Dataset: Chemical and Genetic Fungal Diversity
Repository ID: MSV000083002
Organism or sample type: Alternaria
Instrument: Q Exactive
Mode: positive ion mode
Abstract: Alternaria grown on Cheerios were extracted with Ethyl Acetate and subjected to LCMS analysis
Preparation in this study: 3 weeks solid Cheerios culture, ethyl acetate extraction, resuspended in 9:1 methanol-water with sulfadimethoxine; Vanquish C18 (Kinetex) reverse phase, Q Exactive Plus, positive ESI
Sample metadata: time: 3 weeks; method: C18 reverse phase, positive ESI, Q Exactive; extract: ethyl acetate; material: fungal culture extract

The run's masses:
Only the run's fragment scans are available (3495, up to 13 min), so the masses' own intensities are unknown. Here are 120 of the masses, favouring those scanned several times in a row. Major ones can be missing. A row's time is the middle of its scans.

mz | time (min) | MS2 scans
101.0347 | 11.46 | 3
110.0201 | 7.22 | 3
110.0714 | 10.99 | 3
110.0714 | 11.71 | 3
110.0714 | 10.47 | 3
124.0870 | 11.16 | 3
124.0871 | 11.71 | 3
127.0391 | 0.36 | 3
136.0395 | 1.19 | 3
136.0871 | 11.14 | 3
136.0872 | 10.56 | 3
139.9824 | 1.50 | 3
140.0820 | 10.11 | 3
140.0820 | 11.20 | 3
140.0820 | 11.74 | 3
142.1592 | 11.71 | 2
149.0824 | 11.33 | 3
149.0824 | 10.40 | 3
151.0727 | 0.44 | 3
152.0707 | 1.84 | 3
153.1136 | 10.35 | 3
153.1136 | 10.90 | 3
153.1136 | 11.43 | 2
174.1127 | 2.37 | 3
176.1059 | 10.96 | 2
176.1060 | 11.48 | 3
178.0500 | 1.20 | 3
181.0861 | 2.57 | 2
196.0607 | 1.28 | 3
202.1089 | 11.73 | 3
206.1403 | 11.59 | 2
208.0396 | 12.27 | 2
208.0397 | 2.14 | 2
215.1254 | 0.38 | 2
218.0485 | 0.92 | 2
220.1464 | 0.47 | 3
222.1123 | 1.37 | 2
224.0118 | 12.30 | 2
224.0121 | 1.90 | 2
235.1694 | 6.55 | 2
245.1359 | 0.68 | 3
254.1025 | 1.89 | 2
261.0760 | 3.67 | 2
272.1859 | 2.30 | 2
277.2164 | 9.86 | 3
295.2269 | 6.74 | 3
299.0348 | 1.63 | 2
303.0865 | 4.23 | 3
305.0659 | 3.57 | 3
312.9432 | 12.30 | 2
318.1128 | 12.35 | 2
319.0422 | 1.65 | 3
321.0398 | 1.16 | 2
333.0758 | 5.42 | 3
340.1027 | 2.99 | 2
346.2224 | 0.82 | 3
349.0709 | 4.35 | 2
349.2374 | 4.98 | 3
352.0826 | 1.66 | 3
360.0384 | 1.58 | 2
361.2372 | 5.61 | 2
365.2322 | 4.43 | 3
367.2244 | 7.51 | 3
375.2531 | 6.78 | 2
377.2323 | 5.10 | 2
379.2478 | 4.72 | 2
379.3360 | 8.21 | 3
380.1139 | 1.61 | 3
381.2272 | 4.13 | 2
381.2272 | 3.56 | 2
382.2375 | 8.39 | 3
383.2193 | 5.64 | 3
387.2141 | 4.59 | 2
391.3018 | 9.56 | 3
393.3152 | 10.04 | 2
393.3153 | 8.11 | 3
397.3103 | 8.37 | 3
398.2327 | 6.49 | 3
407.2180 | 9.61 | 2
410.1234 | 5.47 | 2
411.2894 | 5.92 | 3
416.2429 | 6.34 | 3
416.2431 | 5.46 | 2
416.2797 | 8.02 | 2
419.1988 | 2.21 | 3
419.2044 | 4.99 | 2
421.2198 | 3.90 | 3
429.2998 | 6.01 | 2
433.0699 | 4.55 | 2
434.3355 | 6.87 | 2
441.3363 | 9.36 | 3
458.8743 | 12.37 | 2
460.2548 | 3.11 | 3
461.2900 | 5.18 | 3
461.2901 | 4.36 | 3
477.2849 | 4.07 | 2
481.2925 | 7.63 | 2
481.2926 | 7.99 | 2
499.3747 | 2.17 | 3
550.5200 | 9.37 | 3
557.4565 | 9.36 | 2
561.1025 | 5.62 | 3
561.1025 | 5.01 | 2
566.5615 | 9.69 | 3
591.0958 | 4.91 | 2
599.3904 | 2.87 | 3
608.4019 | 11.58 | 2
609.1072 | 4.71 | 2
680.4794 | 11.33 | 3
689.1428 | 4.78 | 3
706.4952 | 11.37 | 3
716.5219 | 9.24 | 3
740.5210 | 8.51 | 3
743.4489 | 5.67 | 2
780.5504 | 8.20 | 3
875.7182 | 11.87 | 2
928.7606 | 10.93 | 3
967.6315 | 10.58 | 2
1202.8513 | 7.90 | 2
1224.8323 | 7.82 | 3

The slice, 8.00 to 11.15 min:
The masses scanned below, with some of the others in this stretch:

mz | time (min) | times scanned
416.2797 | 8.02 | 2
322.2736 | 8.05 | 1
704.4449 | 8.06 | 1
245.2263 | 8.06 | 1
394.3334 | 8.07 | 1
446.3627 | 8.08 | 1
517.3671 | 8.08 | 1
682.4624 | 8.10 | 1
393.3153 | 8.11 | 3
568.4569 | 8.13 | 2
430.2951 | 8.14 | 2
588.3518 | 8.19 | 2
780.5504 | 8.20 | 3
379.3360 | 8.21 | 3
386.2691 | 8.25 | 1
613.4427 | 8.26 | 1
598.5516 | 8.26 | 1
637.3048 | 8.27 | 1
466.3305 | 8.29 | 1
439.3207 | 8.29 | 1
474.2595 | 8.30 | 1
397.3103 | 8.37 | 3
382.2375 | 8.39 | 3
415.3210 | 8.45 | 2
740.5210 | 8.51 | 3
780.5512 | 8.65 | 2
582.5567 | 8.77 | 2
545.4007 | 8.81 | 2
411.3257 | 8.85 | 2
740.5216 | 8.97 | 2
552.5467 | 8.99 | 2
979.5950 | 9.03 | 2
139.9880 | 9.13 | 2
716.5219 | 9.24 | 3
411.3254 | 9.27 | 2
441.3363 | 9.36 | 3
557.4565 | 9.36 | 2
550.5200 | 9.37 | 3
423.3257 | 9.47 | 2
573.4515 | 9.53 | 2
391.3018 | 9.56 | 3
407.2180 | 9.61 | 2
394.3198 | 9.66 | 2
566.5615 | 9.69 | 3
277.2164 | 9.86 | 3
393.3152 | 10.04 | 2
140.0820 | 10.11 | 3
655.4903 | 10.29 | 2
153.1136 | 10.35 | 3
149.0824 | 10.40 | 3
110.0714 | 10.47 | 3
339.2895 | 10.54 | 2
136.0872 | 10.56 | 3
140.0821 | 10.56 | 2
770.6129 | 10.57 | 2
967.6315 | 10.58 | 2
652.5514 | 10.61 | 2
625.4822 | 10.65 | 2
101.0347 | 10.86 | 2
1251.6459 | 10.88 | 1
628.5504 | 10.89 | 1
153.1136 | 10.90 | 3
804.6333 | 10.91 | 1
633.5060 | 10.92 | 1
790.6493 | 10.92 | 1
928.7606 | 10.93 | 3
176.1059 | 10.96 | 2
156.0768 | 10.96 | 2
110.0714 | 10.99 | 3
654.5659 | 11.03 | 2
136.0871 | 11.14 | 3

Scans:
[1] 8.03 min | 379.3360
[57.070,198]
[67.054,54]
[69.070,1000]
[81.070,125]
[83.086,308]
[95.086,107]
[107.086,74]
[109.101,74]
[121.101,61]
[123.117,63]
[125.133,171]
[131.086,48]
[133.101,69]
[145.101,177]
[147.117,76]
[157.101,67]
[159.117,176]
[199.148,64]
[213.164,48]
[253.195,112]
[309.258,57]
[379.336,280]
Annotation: The ion is C28H43+. Class: Steroids and steroid derivatives.
Structure candidates, most likely first: Ergosterol, CC(C)C(C)C=CC(C)C1CCC2C3=CC=C4CC(O)CCC4(C)C3CCC21C as [M+H-H2O]+: 26% | CC(C)C(C)C=CC(C)C1CCC2C3C(O)C=C4CC(O)CCC4(C)C3CCC12C as [M+H-2H2O]+: 8% | CC1=C(C=CC2=CCCC3(C)C2CCC3C(C)C=CC(C)C(C)C)CC(O)CC1 as [M+H-H2O]+: 4% | ergosta-7,22-diene-3beta,6beta-diol, CC(C)C(C)C=CC(C)C1CCC2C3=CC(O)C4CC(O)CCC4(C)C3CCC21C as [M+H-2H2O]+: 3% | something else: 59%
Peak formulas, by exact mass: 379.336 = C28H43+ (precursor) | 309.258 = C23H33+ | 253.195 = C19H25+ | 213.164 = C16H21+ | 199.148 = C15H19+ | 159.117 = C12H15+ | 157.101 = C12H13+ | 147.117 = C11H15+ | 145.101 = C11H13+ | 133.101 = C10H13+ | 131.086 = C10H11+ | 125.133 = C9H17+ | 123.117 = C9H15+ | 109.101 = C8H13+ | 107.086 = C8H11+ | 95.086 = C7H11+ | 83.086 = C6H11+ | 81.070 = C6H9+ | 69.070 = C5H9+ | 67.054 = C5H7+ | 57.070 = C4H9+

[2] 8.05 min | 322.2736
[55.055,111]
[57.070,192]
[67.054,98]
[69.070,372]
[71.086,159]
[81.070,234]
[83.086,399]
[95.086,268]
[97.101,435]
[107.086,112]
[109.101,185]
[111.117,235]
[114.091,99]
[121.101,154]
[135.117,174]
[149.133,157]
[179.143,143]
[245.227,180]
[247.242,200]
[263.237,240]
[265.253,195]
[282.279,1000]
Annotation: The ion is C20H36NO2+.
Peak formulas, by exact mass: 265.253 = C18H33O+ | 263.237 = C18H31O+ | 247.242 = C18H31+ | 245.227 = C18H29+ | 179.143 = C12H19O+ | 149.133 = C11H17+ | 135.117 = C10H15+ | 114.091 = C6H12NO+ | 111.117 = C8H15+ | 109.101 = C8H13+ | 107.086 = C8H11+ | 97.101 = C7H13+ | 95.086 = C7H11+ | 83.086 = C6H11+ | 81.070 = C6H9+ | 71.086 = C5H11+ | 69.070 = C5H9+ | 67.054 = C5H7+ | 57.070 = C4H9+ | 55.055 = C4H7+

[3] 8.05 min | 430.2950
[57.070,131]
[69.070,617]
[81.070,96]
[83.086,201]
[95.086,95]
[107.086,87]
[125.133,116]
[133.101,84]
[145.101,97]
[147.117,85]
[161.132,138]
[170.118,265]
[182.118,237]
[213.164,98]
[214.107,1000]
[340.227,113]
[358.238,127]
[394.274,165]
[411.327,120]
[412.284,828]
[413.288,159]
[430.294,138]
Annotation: C26H39NO4, [M+H]+: CCC(C)c1c(O)c(C(=O)C2C3C(C)CC(C)CC3C=CC2C2(C)OC2C)c(O)n1C or an isomer (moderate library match).
Peak formulas, by exact mass: 430.294 = C26H40NO4+ (precursor) | 412.284 = C26H38NO3+ | 394.274 = C26H36NO2+ | 358.238 = C22H32NO3+ | 340.227 = C22H30NO2+ | 214.107 = C10H16NO4+ | 213.164 = C16H21+ | 182.118 = C10H16NO2+ | 170.118 = C9H16NO2+ | 161.132 = C12H17+ | 147.117 = C11H15+ | 145.101 = C11H13+ | 107.086 = C8H11+ | 95.086 = C7H11+ | 81.070 = C6H9+ | 69.070 = C5H9+ | 57.070 = C4H9+

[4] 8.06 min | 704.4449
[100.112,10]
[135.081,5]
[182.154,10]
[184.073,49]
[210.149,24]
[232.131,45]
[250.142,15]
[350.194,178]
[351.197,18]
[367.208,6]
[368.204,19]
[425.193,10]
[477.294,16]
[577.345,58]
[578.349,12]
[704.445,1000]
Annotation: Neutral formula C36H63N3O9 ([M+Na]+); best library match Enniatin A, SMILES CCC(C)C1C(=O)OC(C(C)C)C(=O)N(C)C(C(C)CC)C(=O)OC(C(C)C)C(=O)N(C)C(C(C)CC)C(=O)OC(C(C)C)C(=O)N1C. A positional isomer or stereoisomer could give the same spectrum.
Peak formulas, by exact mass: 704.445 = C36H63N3NaO9+ (precursor) | 577.345 = C29H50N2NaO8+ | 477.294 = C24H42N2NaO6+ | 250.142 = C12H21NNaO3+ | 232.131 = C12H19NNaO2+ | 210.149 = C12H20NO2+ | 182.154 = C11H20NO+ | 100.112 = C6H14N+

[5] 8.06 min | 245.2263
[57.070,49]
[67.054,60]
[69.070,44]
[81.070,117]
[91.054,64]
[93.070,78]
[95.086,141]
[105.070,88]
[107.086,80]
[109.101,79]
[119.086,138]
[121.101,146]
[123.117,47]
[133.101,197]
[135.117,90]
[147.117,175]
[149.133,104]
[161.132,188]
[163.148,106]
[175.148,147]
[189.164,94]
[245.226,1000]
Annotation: The ion is C18H29+.
Peak formulas, by exact mass: 245.226 = C18H29+ (precursor) | 189.164 = C14H21+ | 175.148 = C13H19+ | 163.148 = C12H19+ | 161.132 = C12H17+ | 149.133 = C11H17+ | 147.117 = C11H15+ | 135.117 = C10H15+ | 133.101 = C10H13+ | 123.117 = C9H15+ | 119.086 = C9H11+ | 109.101 = C8H13+ | 107.086 = C8H11+ | 105.070 = C8H9+ | 95.086 = C7H11+ | 93.070 = C7H9+ | 91.054 = C7H7+ | 81.070 = C6H9+ | 69.070 = C5H9+ | 67.054 = C5H7+ | 57.070 = C4H9+

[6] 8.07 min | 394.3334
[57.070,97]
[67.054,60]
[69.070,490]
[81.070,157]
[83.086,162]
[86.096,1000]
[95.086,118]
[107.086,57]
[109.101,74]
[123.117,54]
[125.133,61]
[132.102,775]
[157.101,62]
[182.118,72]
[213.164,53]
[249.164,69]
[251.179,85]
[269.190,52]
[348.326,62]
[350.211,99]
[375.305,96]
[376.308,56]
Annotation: C24H43NO3, [M+H]+: FA 18:2 amide of leucine or an isomer (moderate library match).
Peak formulas, by exact mass: 348.326 = C23H42NO+ | 132.102 = C6H14NO2+ | 123.117 = C9H15+ | 109.101 = C8H13+ | 107.086 = C8H11+ | 95.086 = C7H11+ | 86.096 = C5H12N+ | 83.086 = C6H11+ | 81.070 = C6H9+ | 69.070 = C5H9+ | 67.054 = C5H7+ | 57.070 = C4H9+

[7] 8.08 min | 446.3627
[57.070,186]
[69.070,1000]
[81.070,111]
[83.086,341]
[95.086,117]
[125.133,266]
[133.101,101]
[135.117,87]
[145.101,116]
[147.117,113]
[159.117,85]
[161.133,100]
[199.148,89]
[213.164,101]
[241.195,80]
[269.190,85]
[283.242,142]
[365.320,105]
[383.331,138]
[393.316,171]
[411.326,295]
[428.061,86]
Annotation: C28H48NO3+; most likely C28H44O3 as [M+NH4]+. No structure assigned.
Peak formulas, by exact mass: 411.326 = C28H43O2+ | 393.316 = C28H41O+ | 383.331 = C27H43O+ | 365.320 = C27H41+ | 283.242 = C21H31+ | 241.195 = C18H25+ | 213.164 = C16H21+ | 199.148 = C15H19+ | 161.133 = C12H17+ | 159.117 = C12H15+ | 147.117 = C11H15+ | 145.101 = C11H13+ | 135.117 = C10H15+ | 133.101 = C10H13+ | 125.133 = C9H17+ | 95.086 = C7H11+ | 83.086 = C6H11+ | 81.070 = C6H9+ | 69.070 = C5H9+ | 57.070 = C4H9+

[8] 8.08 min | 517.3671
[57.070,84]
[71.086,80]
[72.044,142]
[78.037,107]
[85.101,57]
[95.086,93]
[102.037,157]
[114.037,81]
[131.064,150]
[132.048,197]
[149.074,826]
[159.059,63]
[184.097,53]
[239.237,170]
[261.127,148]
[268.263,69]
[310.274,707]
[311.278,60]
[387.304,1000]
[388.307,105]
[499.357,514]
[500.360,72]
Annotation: C27H53N2O5S+; most likely C27H52N2O5S as [M+H]+. No structure assigned.
Structure candidates for C27H52N2O5S [M+H]+, most likely first: CCCCCCCCCCCCCCCC(=O)SCCNC(=O)CCNC(=O)C(O)C(C)(C)CO (in silico): 14% | CC(C)CCCCCCCCCCCCC(=O)SCCNC(=O)CCNC(=O)C(O)C(C)(C)CO (in silico): 3% | something else: 83%
Peak formulas, by exact mass: 499.357 = C27H51N2O4S+ | 387.304 = C21H43N2O2S+ | 310.274 = C19H36NO2+ | 268.263 = C17H34NO+ | 239.237 = C16H31O+ | 184.097 = C9H14NO3+ | 159.059 = C6H11N2OS+ | 149.074 = C5H13N2OS+ | 132.048 = C5H10NOS+ | 131.064 = C5H11N2S+ | 114.037 = C5H8NS+ | 102.037 = C4H8NS+ | 95.086 = C7H11+ | 85.101 = C6H13+ | 78.037 = C2H8NS+ | 72.044 = C3H6NO+ | 71.086 = C5H11+ | 57.070 = C4H9+

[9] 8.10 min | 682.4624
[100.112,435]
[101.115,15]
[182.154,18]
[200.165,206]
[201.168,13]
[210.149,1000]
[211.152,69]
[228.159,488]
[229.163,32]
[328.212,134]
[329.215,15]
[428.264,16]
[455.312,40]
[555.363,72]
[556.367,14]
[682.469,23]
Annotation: Appears at about the same time as scan 4, and the two masses fit one molecule, C36H63N3O9, as [M+Na]+ there and [M+H]+ here. Putatively Enniatin A (C36H63N3O9, [M+H]+): CCC(C)C1C(=O)OC(C(C)C)C(=O)N(C)C(C(C)CC)C(=O)OC(C(C)C)C(=O)N(C)C(C(C)CC)C(=O)OC(C(C)C)C(=O)N1C Isomers are not excluded.
Peak formulas, by exact mass: 682.469 = C36H64N3O9+ (precursor) | 555.363 = C29H51N2O8+ | 455.312 = C24H43N2O6+ | 428.264 = C22H38NO7+ | 328.212 = C17H30NO5+ | 228.159 = C12H22NO3+ | 210.149 = C12H20NO2+ | 200.165 = C11H22NO2+ | 182.154 = C11H20NO+ | 100.112 = C6H14N+

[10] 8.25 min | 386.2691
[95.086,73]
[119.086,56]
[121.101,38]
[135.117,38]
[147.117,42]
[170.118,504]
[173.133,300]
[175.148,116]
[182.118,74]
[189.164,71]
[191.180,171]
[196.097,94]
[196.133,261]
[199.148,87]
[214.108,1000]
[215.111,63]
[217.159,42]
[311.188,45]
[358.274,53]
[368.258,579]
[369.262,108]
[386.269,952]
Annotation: C24H36NO3+; most likely C24H35NO3 as [M+H]+. No structure assigned.
Peak formulas, by exact mass: 386.269 = C24H36NO3+ (precursor) | 368.258 = C24H34NO2+ | 358.274 = C23H36NO2+ | 217.159 = C15H21O+ | 199.148 = C15H19+ | 196.133 = C11H18NO2+ | 196.097 = C10H14NO3+ | 191.180 = C14H23+ | 189.164 = C14H21+ | 182.118 = C10H16NO2+ | 175.148 = C13H19+ | 173.133 = C13H17+ | 170.118 = C9H16NO2+ | 147.117 = C11H15+ | 119.086 = C9H11+ | 95.086 = C7H11+

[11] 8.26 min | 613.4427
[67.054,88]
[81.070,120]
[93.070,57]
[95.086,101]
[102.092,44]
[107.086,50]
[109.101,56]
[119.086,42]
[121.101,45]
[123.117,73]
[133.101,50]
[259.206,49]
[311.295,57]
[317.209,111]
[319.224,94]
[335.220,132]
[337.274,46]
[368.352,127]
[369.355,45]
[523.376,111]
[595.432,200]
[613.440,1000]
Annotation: Mass differences fit H2O to 595.432. Fragments with one fitting formula: 133.101 C10H13+, 123.117 C9H15+, 119.086 C9H11+, 109.101 C8H13+, 107.086 C8H11+, 102.092 C5H12NO+, 95.086 C7H11+, 93.070 C7H9+, 81.070 C6H9+, 67.054 C5H7+. Tentative formulas, best first: C34H65N2O3S2+, score 0.20. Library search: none.

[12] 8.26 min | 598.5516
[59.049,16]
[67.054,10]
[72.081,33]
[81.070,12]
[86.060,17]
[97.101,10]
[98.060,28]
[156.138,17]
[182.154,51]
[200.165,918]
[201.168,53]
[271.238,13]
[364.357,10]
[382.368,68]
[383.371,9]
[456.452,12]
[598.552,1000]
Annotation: Tentative composition C35H72N3O4+.
Peak formulas, by exact mass: 598.552 = C35H72N3O4+ (precursor) | 382.368 = C24H48NO2+ | 200.165 = C11H22NO2+ | 182.154 = C11H20NO+

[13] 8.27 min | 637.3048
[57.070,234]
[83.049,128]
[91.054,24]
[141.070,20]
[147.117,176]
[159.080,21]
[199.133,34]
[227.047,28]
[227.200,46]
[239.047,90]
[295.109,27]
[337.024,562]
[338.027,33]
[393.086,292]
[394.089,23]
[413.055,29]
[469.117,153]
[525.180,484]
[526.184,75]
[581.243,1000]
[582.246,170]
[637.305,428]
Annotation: Tentative composition C33H51O8P2+.
Structure candidates for C33H50O8P2 [M+H]+, most likely first: CC(C)(C)c1ccc(OP2(=O)OCC3(CO2)COP(=O)(Oc2ccc(C(C)(C)C)cc2C(C)(C)C)OC3)c(C(C)(C)C)c1: 47% | something else: 53%
Peak formulas, by exact mass: 637.305 = C33H51O8P2+ (precursor) | 581.243 = C29H43O8P2+ | 525.180 = C25H35O8P2+ | 469.117 = C21H27O8P2+ | 393.086 = C15H23O8P2+ | 337.024 = C11H15O8P2+ | 239.047 = C11H12O4P+ | 227.200 = C14H27O2+ | 147.117 = C11H15+ | 83.049 = C5H7O+ | 57.070 = C4H9+

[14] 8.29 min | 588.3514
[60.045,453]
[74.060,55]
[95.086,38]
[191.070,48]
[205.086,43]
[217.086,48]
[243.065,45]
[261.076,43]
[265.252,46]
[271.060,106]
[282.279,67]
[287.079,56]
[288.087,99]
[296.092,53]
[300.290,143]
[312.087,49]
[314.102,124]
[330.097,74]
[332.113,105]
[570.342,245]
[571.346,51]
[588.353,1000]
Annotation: Tentative composition C33H50NO8+.
Peak formulas, by exact mass: 588.353 = C33H50NO8+ (precursor) | 570.342 = C33H48NO7+ | 332.113 = C17H18NO6+ | 330.097 = C17H16NO6+ | 314.102 = C17H16NO5+ | 312.087 = C17H14NO5+ | 300.290 = C18H38NO2+ | 296.092 = C17H14NO4+ | 288.087 = C15H14NO5+ | 287.079 = C15H13NO5+• | 282.279 = C18H36NO+ | 271.060 = C15H11O5+ | 265.252 = C18H33O+ | 261.076 = C14H13O5+ | 243.065 = C14H11O4+ | 217.086 = C13H13O3+ | 205.086 = C12H13O3+ | 191.070 = C11H11O3+ | 95.086 = C7H11+ | 74.060 = C3H8NO+ | 60.045 = C2H6NO+

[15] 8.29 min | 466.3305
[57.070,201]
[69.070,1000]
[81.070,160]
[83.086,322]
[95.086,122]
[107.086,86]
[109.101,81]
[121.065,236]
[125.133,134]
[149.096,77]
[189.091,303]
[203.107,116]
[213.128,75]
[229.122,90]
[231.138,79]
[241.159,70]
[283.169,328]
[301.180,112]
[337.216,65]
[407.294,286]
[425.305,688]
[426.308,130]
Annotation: Fragments with one fitting formula: 149.096 C10H13O+, 125.133 C9H17+, 121.065 C8H9O+, 109.101 C8H13+, 107.086 C8H11+, 95.086 C7H11+, 83.086 C6H11+, 81.070 C6H9+, 69.070 C5H9+, 57.070 C4H9+. Tentative formulas, best first: C30H44NO3+, score 0.33. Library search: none.

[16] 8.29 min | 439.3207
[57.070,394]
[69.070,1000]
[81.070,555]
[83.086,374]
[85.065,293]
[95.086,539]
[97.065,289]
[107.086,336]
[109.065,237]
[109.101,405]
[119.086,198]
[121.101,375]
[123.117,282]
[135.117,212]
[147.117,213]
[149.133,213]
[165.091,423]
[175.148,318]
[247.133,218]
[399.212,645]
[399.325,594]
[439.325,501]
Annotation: Fragments with one fitting formula: 149.133 C11H17+, 147.117 C11H15+, 135.117 C10H15+, 123.117 C9H15+, 119.086 C9H11+, 109.101 C8H13+, 109.065 C7H9O+, 107.086 C8H11+, 97.065 C6H9O+, 95.086 C7H11+, 85.065 C5H9O+, 83.086 C6H11+, 81.070 C6H9+, 69.070 C5H9+, 57.070 C4H9+. No confident formula. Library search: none.

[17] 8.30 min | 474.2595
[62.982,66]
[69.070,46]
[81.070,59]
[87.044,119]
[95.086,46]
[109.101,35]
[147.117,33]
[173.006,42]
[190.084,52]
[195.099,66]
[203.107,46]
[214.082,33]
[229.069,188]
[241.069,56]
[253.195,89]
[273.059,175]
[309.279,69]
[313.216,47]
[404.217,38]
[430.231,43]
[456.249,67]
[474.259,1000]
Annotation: Tentative composition C21H42NNaO7P+. The call may need more than this one scan.
Peak formulas, by exact mass: 474.259 = C21H42NNaO7P+ (precursor) | 456.249 = C21H40NNaO6P+ | 404.217 = C17H36NNaO6P+ | 309.279 = C20H37O2+ | 253.195 = C19H25+ | 203.107 = C13H15O2+ | 195.099 = C9H16NaO3+ | 147.117 = C11H15+ | 109.101 = C8H13+ | 95.086 = C7H11+ | 87.044 = C4H7O2+ | 81.070 = C6H9+ | 69.070 = C5H9+

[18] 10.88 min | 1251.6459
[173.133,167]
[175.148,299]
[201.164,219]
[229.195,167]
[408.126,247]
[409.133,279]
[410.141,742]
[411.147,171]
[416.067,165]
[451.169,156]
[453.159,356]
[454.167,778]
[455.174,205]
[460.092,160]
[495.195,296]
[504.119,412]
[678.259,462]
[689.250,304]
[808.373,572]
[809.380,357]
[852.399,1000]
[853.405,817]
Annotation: Fragments with one fitting formula: 173.133 C13H17+. No confident formula. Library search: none.

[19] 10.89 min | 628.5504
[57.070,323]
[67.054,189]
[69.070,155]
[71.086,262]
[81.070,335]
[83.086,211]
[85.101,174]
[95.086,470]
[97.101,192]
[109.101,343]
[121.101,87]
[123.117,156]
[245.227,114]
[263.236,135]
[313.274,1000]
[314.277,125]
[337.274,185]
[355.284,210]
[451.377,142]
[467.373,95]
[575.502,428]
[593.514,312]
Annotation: C37H74NO6+; most likely C37H70O6 as [M+NH4]+. No structure assigned.
Peak formulas, by exact mass: 593.514 = C37H69O5+ | 575.502 = C37H67O4+ | 355.284 = C21H39O4+ | 337.274 = C21H37O3+ | 313.274 = C19H37O3+ | 245.227 = C18H29+ | 123.117 = C9H15+ | 109.101 = C8H13+ | 97.101 = C7H13+ | 95.086 = C7H11+ | 85.101 = C6H13+ | 83.086 = C6H11+ | 81.070 = C6H9+ | 71.086 = C5H11+ | 69.070 = C5H9+ | 67.054 = C5H7+ | 57.070 = C4H9+

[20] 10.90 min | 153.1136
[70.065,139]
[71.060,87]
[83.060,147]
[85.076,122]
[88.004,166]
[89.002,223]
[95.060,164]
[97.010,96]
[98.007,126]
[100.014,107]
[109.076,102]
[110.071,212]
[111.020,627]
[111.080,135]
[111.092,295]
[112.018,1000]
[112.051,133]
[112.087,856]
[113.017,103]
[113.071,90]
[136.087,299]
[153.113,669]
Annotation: The ion is C7H13N4+.

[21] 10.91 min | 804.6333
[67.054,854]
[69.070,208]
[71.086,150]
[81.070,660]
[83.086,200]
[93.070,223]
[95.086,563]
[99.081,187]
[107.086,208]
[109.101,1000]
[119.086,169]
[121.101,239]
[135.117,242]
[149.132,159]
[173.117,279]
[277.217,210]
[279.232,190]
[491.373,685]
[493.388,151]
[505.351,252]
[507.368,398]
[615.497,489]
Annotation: Fragments with one fitting formula: 173.117 C9H17O3+, 149.132 C11H17+, 135.117 C10H15+, 119.086 C9H11+, 109.101 C8H13+, 107.086 C8H11+, 99.081 C6H11O+, 95.086 C7H11+, 93.070 C7H9+, 83.086 C6H11+, 81.070 C6H9+, 71.086 C5H11+, 69.070 C5H9+, 67.054 C5H7+. No confident formula. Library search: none.

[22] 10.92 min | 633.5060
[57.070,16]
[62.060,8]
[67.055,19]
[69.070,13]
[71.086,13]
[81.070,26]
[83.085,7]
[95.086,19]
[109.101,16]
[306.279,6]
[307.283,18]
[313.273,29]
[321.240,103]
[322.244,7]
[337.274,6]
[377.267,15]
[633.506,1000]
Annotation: Comes out with scan 19, and the two masses fit one molecule, C37H70O6, as [M+NH4]+ there and [M+Na]+ here. That would make the ion C37H70NaO6+.
Peak formulas, by exact mass: 633.506 = C37H70NaO6+ (precursor) | 377.267 = C21H38NaO4+ | 337.274 = C21H37O3+ | 321.240 = C18H34NaO3+ | 313.273 = C19H37O3+ | 109.101 = C8H13+ | 95.086 = C7H11+ | 83.085 = C6H11+ | 81.070 = C6H9+ | 71.086 = C5H11+ | 69.070 = C5H9+ | 67.055 = C5H7+ | 57.070 = C4H9+

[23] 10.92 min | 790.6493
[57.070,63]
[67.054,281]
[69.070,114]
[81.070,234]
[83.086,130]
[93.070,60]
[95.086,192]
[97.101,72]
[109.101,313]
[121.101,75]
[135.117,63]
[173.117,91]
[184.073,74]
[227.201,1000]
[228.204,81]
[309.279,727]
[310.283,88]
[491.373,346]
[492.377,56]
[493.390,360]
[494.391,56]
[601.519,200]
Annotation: Fragments with one fitting formula: 173.117 C9H17O3+, 135.117 C10H15+, 109.101 C8H13+, 97.101 C7H13+, 95.086 C7H11+, 93.070 C7H9+, 83.086 C6H11+, 81.070 C6H9+, 69.070 C5H9+, 67.054 C5H7+, 57.070 C4H9+. No confident formula. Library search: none.

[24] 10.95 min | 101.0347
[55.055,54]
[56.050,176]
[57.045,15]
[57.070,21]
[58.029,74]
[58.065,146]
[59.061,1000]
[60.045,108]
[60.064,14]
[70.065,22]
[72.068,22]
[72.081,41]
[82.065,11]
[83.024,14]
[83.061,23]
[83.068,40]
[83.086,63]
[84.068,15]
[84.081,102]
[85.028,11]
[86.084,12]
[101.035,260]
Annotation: C3H5N2O2+; most likely C3H4N2O2 as [M+H]+. No structure assigned. Much of the strong signal is not assigned to this ion.

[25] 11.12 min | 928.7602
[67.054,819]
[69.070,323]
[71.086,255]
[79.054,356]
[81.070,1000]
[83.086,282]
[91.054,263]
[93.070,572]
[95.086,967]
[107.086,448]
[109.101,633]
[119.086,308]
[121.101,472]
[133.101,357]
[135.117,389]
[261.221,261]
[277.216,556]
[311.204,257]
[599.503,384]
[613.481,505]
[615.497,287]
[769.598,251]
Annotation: Tentative composition C57H102NO8+.
Peak formulas, by exact mass: 769.598 = C48H81O7+ | 615.497 = C39H67O5+ | 613.481 = C39H65O5+ | 599.503 = C39H67O4+ | 277.216 = C18H29O2+ | 261.221 = C18H29O+ | 135.117 = C10H15+ | 133.101 = C10H13+ | 119.086 = C9H11+ | 109.101 = C8H13+ | 107.086 = C8H11+ | 95.086 = C7H11+ | 93.070 = C7H9+ | 91.054 = C7H7+ | 83.086 = C6H11+ | 81.070 = C6H9+ | 79.054 = C6H7+ | 71.086 = C5H11+ | 69.070 = C5H9+ | 67.054 = C5H7+

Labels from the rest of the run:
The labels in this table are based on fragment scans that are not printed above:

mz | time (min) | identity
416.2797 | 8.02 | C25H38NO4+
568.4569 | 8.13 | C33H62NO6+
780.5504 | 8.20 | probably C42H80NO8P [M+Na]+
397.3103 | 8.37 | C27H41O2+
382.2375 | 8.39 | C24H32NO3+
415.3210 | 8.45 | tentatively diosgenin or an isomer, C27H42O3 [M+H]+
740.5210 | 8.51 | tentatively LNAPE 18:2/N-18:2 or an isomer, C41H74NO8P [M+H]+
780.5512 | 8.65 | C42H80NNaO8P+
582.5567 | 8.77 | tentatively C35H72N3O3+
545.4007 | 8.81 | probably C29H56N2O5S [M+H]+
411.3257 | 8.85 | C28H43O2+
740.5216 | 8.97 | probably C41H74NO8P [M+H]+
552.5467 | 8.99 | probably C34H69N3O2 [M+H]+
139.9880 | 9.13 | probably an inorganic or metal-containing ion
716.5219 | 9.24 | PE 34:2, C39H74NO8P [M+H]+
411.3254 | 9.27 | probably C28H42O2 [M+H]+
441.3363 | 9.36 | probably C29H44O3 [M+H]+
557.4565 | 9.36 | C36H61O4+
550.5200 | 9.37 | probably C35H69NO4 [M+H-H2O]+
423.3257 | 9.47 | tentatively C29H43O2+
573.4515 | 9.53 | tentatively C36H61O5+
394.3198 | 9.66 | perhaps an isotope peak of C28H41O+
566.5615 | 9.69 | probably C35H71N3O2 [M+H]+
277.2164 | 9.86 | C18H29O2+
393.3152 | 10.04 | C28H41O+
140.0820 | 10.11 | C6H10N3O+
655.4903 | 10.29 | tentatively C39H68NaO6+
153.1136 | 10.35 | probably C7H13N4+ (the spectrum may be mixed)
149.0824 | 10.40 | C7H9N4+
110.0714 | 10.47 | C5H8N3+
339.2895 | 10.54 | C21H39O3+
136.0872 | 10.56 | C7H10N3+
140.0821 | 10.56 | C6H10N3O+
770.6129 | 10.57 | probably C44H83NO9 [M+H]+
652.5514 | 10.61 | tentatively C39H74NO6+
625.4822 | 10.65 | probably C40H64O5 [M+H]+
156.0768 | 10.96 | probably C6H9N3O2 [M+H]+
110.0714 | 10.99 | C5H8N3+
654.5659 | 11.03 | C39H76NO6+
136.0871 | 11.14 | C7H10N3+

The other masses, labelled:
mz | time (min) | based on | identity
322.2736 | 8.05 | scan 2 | C20H36NO2+
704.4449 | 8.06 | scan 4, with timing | probably [M+Na]+ of the molecule that gives 682.4624 (putatively Enniatin A or an isomer)
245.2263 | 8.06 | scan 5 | C18H29+
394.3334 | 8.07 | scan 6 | tentatively FA 18:2 amide of leucine or an isomer, C24H43NO3 [M+H]+
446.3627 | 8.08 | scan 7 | probably C28H44O3 [M+NH4]+
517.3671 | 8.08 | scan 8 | probably C27H52N2O5S [M+H]+
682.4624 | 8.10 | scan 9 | putatively Enniatin A or an isomer, C36H63N3O9 [M+H]+
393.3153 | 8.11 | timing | probably [M+H-2H2O]+ of the molecule that gives 446.3627 (C28H44O3)
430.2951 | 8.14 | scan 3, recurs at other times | tentatively CCC(C)c1c(O)c(C(=O)C2C3C(C)CC(C)CC3C=CC2C2(C)OC2C)c(O)n1C or an isomer, C26H39NO4 [M+H]+ (perhaps background, or a peak's tail)
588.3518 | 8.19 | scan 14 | tentatively C33H50NO8+
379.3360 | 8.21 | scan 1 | C28H43+
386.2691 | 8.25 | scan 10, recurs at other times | probably C24H35NO3 [M+H]+ (perhaps background, or a peak's tail)
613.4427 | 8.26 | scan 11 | unassigned
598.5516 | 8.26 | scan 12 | tentatively C35H72N3O4+
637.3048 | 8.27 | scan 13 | tentatively C33H51O8P2+
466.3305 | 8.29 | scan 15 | unassigned
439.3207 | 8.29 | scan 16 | unassigned
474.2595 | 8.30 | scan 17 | tentatively C21H42NNaO7P+
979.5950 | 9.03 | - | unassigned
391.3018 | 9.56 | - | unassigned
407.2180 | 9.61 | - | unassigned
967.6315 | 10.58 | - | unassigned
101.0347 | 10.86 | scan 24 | probably C3H4N2O2 [M+H]+ (the spectrum may be mixed)
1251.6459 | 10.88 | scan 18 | unassigned
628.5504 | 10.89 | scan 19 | probably C37H70O6 [M+NH4]+
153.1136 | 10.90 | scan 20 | probably C7H13N4+
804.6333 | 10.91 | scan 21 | unassigned
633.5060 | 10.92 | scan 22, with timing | probably [M+Na]+ of the molecule that gives 628.5504 (C37H70O6)
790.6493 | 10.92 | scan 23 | unassigned
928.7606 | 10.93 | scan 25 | tentatively C57H102NO8+
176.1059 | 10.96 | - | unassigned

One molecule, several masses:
- At 8.08 min, 2 masses probably come from one molecule, C28H44O3: 446.3627 [M+NH4]+ and 393.3153 [M+H-2H2O]+.
- At 8.10 min, 2 masses probably come from one molecule, putatively Enniatin A or an isomer (C36H63N3O9): 682.4624 [M+H]+ and 704.4449 [M+Na]+.
- At 10.89 min, 2 masses probably come from one molecule, C37H70O6: 628.5504 [M+NH4]+ and 633.5060 [M+Na]+.